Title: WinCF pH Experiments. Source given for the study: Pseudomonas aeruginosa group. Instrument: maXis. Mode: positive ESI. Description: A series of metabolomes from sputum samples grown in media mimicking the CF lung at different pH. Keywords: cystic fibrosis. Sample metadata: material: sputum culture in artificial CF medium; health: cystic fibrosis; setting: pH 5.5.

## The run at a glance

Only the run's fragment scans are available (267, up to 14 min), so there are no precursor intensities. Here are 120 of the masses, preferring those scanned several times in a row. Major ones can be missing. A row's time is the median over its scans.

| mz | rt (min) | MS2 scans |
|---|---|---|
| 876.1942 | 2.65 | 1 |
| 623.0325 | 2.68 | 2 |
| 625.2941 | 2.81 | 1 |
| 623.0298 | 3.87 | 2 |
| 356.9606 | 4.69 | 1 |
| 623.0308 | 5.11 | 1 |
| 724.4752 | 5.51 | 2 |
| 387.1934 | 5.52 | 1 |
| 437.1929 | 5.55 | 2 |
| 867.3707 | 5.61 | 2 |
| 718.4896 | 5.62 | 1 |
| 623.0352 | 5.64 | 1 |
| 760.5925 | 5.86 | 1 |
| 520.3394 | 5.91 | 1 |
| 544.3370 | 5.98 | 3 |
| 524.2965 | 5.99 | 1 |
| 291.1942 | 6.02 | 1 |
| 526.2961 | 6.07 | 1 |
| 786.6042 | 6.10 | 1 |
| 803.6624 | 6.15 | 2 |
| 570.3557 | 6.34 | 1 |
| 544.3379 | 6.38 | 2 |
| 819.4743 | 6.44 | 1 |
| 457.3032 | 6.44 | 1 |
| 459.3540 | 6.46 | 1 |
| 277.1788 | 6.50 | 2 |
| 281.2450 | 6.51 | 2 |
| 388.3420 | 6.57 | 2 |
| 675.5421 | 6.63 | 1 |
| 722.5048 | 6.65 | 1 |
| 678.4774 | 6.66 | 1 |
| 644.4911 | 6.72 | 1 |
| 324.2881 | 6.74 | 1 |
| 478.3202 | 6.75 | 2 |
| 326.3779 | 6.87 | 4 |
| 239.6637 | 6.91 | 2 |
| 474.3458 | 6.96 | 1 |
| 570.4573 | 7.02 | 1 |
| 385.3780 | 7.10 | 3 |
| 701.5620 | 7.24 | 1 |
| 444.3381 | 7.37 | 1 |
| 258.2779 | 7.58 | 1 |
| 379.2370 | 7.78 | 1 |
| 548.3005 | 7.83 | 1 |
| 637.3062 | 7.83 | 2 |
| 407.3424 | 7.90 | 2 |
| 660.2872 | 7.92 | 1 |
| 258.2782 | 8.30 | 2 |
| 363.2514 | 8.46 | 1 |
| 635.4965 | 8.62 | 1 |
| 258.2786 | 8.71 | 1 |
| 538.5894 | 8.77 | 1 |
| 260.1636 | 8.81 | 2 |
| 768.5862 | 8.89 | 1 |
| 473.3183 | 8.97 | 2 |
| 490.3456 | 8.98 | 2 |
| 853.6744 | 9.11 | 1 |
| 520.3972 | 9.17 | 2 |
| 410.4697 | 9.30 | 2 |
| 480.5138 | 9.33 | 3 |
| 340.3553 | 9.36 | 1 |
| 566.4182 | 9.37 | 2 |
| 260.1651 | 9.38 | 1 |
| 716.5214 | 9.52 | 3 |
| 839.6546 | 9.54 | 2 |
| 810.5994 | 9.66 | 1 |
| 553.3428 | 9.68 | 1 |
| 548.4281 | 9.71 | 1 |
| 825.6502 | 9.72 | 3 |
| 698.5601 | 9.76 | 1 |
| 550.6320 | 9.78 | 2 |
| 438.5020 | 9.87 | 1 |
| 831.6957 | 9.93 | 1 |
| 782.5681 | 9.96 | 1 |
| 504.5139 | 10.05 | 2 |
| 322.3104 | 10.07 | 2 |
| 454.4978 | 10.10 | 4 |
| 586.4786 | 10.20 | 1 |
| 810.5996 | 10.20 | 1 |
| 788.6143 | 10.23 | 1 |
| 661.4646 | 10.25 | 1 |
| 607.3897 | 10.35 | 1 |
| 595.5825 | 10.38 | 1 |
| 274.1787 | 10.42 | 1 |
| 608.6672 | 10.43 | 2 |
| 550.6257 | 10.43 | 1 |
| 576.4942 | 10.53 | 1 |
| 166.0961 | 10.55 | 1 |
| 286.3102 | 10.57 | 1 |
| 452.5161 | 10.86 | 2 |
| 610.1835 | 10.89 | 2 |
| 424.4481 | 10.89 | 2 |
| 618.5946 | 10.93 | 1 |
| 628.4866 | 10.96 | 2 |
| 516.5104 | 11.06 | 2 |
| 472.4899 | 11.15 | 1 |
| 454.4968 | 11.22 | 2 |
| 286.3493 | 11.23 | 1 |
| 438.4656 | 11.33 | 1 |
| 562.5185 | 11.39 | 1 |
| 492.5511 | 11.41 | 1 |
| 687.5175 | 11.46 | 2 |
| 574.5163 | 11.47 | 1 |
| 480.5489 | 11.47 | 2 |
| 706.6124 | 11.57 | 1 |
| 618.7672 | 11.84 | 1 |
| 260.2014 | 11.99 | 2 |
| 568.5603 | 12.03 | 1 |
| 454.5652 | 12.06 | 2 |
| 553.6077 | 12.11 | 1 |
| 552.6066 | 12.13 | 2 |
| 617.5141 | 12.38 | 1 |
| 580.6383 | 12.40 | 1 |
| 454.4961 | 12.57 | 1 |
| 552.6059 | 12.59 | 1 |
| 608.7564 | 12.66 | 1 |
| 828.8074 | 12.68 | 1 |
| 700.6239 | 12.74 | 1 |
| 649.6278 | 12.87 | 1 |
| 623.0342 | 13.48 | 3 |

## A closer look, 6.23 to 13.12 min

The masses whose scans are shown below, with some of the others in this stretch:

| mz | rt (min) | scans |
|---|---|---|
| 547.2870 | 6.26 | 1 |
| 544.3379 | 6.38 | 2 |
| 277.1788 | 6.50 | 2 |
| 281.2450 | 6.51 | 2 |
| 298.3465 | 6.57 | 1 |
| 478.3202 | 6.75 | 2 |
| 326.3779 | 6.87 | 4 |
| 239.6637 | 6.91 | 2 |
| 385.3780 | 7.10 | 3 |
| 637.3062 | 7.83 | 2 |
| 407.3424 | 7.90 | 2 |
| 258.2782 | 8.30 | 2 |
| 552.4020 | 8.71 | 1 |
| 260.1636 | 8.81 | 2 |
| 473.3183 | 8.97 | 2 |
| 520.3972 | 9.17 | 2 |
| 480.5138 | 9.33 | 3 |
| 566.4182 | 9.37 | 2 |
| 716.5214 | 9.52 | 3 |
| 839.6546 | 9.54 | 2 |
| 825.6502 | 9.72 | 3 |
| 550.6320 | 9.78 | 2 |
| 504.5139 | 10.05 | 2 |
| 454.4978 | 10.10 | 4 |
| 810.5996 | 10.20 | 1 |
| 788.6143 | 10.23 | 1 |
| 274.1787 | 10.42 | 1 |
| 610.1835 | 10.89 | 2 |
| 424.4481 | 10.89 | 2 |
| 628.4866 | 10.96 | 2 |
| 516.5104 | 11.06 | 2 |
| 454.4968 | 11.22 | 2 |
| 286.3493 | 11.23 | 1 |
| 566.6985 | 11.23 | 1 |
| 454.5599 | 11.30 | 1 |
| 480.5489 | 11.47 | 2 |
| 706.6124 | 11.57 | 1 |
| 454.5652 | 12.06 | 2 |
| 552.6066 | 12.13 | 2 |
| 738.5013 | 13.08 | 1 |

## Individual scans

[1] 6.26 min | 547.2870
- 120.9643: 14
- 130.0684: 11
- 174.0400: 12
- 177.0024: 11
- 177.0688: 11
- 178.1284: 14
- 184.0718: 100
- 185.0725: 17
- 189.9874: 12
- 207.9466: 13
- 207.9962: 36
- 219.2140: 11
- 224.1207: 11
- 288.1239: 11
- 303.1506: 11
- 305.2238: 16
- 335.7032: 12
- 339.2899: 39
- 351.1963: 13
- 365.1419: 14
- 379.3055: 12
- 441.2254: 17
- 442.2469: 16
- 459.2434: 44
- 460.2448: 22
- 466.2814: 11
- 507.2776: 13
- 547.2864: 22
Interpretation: Ion formula probably C24H46NNaO9P+. The selected precursor is its M+1 isotope peak. Estimated probability 0.52.

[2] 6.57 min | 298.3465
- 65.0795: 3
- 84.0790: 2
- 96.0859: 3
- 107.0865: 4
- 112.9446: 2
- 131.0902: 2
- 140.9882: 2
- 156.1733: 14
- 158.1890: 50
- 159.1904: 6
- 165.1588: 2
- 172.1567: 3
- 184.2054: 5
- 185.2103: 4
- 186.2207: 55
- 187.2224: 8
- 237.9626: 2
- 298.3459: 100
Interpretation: Ion formula probably C20H44N+. This scan alone may not settle the call.

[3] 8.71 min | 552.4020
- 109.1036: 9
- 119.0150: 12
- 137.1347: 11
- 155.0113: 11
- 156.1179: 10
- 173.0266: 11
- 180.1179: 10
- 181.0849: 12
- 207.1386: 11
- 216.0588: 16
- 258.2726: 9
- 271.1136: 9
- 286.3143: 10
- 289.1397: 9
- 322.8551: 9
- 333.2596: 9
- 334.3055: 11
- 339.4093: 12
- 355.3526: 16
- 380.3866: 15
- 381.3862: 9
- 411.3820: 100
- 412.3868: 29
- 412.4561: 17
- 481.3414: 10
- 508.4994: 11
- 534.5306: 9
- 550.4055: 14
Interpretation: Lipid: LPE 23:0 (C28H58NO7P, [M+H]+).
Annotated peaks:
481.3414: C28H50O4P+
411.3820: C26H51O3+
380.3866: C25H50NO+
289.1397: C10H26O7P+
207.1386: C13H19O2+
181.0849: C10H13O3+

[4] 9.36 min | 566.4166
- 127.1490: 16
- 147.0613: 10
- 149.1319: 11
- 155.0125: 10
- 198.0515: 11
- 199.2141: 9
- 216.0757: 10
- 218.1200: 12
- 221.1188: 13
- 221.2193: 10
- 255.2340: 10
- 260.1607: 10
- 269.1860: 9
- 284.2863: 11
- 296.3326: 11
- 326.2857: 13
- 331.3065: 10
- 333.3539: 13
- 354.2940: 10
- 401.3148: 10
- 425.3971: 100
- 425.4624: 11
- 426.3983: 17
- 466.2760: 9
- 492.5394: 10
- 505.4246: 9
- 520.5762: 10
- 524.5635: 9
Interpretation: LPE 24:0, C29H60NO7P, [M+H]+; lysophosphatidylethanolamine by its class-specific fragments.
Annotated peaks:
425.3971: C27H53O3+
401.3148: C23H46O3P+
296.3326: C20H42N+
269.1860: C12H30O4P+
198.0515: C5H13NO5P+
149.1319: C11H17+
127.1490: C9H19+

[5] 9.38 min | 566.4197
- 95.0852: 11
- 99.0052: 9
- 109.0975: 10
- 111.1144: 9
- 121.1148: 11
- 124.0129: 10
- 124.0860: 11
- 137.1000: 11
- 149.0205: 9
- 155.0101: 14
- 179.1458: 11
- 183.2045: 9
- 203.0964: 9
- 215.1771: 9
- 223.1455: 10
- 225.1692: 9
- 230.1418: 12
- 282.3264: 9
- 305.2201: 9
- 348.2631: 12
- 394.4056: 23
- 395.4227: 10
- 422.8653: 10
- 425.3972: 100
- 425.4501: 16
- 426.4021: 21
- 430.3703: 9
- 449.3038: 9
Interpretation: [M+H]+ of LPE 24:0, C29H60NO7P (rule-based lipid annotation).
Annotated peaks:
449.3038: C23H46O6P+
430.3703: C28H48NO2+
425.3972: C27H53O3+
395.4227: C27H55O+
394.4056: C26H52NO+
223.1455: C10H24O3P+
155.0101: C3H8O5P+
95.0852: C7H11+

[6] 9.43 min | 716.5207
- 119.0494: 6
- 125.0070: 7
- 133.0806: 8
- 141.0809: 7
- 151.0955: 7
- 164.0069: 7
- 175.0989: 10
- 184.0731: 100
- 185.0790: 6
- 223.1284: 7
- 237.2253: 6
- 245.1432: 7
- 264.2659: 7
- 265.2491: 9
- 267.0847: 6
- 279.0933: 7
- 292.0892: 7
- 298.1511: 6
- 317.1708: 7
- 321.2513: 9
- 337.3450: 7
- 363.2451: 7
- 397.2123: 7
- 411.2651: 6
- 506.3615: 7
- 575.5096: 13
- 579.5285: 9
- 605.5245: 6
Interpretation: The ion is C39H75NO8P+. Estimated probability 0.92. Class: Glycerophospholipids.
Annotated peaks:
506.3615: C26H53NO6P+
411.2651: C23H40O4P+
337.3450: C23H45O+
317.1708: C12H30O7P+
184.0731: C5H15NO4P+
151.0955: C6H15O4+
119.0494: C8H7O+

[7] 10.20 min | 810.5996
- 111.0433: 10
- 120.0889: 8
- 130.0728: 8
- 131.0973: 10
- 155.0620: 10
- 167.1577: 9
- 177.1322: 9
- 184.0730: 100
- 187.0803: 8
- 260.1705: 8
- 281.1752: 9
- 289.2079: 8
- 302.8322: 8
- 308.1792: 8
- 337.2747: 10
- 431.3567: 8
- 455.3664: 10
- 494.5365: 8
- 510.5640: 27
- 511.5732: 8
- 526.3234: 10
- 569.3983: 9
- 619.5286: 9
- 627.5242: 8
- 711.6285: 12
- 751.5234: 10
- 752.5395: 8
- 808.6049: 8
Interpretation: The ion is C44H86NNaO8P+. Estimated probability 0.94. Class: Glycerophospholipids. Another ion of the same compound would help confirm this.
Annotated peaks:
751.5234: C41H77NaO8P+
526.3234: C26H50NNaO6P+
455.3664: C27H52O3P+
337.2747: C21H37O3+
281.1752: C16H25O4+
111.0433: C6H7O2+

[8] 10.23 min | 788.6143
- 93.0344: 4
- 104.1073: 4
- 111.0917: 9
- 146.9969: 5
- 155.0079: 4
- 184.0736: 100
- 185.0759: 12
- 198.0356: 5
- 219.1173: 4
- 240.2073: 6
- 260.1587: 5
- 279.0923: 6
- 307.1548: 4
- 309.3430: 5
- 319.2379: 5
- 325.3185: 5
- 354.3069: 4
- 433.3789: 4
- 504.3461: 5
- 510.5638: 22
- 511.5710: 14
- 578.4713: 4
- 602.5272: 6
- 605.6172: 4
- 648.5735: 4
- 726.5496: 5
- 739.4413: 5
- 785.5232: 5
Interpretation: PC 36:1, C44H86NO8P, [M+H]+; phosphatidylcholine by its class-specific fragments.
Annotated peaks:
602.5272: C35H73NO4P+
504.3461: C26H51NO6P+
433.3789: C25H54O3P+
319.2379: C17H36O3P+
307.1548: C17H23O5+
219.1173: C17H15+
184.0736: C5H15NO4P+
104.1073: C5H14NO+
93.0344: C6H5O+

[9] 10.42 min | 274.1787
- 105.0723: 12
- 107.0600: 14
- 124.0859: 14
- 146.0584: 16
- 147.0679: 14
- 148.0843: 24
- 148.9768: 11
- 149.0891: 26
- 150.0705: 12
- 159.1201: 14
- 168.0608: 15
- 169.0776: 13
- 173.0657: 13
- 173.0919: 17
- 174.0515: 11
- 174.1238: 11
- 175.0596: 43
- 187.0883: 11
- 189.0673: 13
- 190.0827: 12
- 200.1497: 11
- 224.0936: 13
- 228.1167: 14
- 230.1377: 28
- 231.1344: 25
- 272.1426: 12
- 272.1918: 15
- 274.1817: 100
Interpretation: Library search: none. Formula: undetermined.

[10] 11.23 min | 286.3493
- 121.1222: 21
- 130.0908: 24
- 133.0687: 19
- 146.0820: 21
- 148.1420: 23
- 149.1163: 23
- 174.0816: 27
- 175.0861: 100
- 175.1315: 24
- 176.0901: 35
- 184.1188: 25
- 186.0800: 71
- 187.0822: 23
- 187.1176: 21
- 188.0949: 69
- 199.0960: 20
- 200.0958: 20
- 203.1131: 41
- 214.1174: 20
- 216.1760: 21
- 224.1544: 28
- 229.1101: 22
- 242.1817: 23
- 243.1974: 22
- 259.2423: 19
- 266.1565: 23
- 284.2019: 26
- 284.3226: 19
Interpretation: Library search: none. Formula: undetermined.

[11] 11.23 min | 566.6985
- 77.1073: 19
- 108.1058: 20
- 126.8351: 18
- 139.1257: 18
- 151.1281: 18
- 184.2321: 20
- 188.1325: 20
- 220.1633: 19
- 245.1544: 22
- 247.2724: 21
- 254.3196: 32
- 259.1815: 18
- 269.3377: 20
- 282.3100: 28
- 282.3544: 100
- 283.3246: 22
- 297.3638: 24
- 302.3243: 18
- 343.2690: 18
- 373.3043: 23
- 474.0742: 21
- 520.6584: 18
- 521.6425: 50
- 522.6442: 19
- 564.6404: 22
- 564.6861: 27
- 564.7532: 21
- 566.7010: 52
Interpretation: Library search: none. Formula: undetermined. Losses from the precursor: C2H7N to 521.6425, C2H6O to 520.6584.

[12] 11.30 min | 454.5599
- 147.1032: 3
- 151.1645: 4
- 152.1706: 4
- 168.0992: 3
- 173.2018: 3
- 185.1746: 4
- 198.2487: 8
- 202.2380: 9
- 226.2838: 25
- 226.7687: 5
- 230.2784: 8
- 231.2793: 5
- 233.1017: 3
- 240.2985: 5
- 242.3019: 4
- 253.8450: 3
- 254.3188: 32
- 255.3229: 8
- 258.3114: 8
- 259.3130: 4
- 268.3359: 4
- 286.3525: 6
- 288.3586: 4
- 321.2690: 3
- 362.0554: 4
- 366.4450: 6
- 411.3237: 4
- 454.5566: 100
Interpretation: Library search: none. Formula: undetermined. Fragments with one fitting formula: 173.2018 C10H25N2+.

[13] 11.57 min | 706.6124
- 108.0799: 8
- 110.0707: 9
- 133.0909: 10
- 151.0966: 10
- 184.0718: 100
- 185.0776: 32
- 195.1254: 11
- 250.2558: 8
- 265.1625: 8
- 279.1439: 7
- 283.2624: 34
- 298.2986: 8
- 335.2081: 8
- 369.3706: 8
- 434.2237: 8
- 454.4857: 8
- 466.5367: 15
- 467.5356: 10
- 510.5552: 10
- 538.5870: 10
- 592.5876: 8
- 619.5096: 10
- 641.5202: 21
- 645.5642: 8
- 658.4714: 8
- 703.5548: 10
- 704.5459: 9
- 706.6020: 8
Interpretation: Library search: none. Formula: undetermined. Fragments with one fitting formula: 110.0707 C5H8N3+, 108.0799 C7H10N+.

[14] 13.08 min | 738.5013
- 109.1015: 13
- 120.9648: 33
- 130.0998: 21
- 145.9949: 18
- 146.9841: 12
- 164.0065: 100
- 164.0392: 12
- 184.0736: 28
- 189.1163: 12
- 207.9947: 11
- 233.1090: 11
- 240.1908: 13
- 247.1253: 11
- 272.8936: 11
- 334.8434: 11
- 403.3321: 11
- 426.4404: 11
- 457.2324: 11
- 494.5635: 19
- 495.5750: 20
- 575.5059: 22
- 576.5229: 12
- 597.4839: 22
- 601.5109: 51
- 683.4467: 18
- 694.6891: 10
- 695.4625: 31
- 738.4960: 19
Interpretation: Ion formula probably C39H74NNaO8P+. Estimated probability 0.57.
Annotated peaks:
738.4960: precursor
695.4625: C37H69NaO8P+
597.4839: C37H66NaO4+
575.5059: C37H67O4+
494.5635: C34H72N+
146.9841: C4H4O4P+
109.1015: C8H13+

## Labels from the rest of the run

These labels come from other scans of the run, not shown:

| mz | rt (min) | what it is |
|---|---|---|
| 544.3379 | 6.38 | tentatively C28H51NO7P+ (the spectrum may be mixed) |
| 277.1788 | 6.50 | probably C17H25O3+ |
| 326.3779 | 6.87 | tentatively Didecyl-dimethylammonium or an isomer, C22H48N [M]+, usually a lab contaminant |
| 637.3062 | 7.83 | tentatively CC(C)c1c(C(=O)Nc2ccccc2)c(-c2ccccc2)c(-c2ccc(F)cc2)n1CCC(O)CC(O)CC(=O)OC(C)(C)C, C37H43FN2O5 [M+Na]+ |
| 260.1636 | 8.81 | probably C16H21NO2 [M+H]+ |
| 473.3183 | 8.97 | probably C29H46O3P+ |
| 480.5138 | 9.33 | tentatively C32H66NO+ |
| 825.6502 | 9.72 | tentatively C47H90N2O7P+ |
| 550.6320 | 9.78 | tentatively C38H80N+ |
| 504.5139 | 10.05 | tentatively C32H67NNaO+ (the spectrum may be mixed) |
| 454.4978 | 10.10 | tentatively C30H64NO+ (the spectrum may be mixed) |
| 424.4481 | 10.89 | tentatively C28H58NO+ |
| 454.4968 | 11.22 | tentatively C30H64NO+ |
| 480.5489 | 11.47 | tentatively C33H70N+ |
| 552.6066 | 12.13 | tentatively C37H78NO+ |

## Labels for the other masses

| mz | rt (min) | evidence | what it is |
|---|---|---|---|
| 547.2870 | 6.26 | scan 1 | perhaps an isotope peak of C24H46NNaO9P+ |
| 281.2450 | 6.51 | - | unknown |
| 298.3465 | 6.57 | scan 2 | tentatively C20H44N+ |
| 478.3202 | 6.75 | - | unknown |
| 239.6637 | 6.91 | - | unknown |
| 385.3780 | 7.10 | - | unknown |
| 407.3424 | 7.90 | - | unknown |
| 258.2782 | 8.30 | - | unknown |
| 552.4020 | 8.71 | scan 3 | LPE 23:0, C28H58NO7P [M+H]+ |
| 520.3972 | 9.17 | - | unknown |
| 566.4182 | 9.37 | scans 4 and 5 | LPE 24:0, C29H60NO7P [M+H]+ |
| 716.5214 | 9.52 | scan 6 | C39H75NO8P+ |
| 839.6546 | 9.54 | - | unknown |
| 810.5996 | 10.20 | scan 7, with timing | probably [M+Na]+ of the molecule that gives 788.6143 (PC 36:1) |
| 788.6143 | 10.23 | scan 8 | PC 36:1, C44H86NO8P [M+H]+ |
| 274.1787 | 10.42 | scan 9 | unknown |
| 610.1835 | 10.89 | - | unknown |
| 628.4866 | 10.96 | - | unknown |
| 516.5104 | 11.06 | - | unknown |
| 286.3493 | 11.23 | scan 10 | unknown |
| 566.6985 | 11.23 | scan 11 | unknown |
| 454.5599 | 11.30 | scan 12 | unknown |
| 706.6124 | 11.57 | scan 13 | unknown |
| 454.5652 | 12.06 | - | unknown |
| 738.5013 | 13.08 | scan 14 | tentatively C39H74NNaO8P+ |

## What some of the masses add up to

- At 10.23 min, 2 masses probably come from one molecule, PC 36:1 (C44H86NO8P): 788.6143 [M+H]+ and 810.5996 [M+Na]+.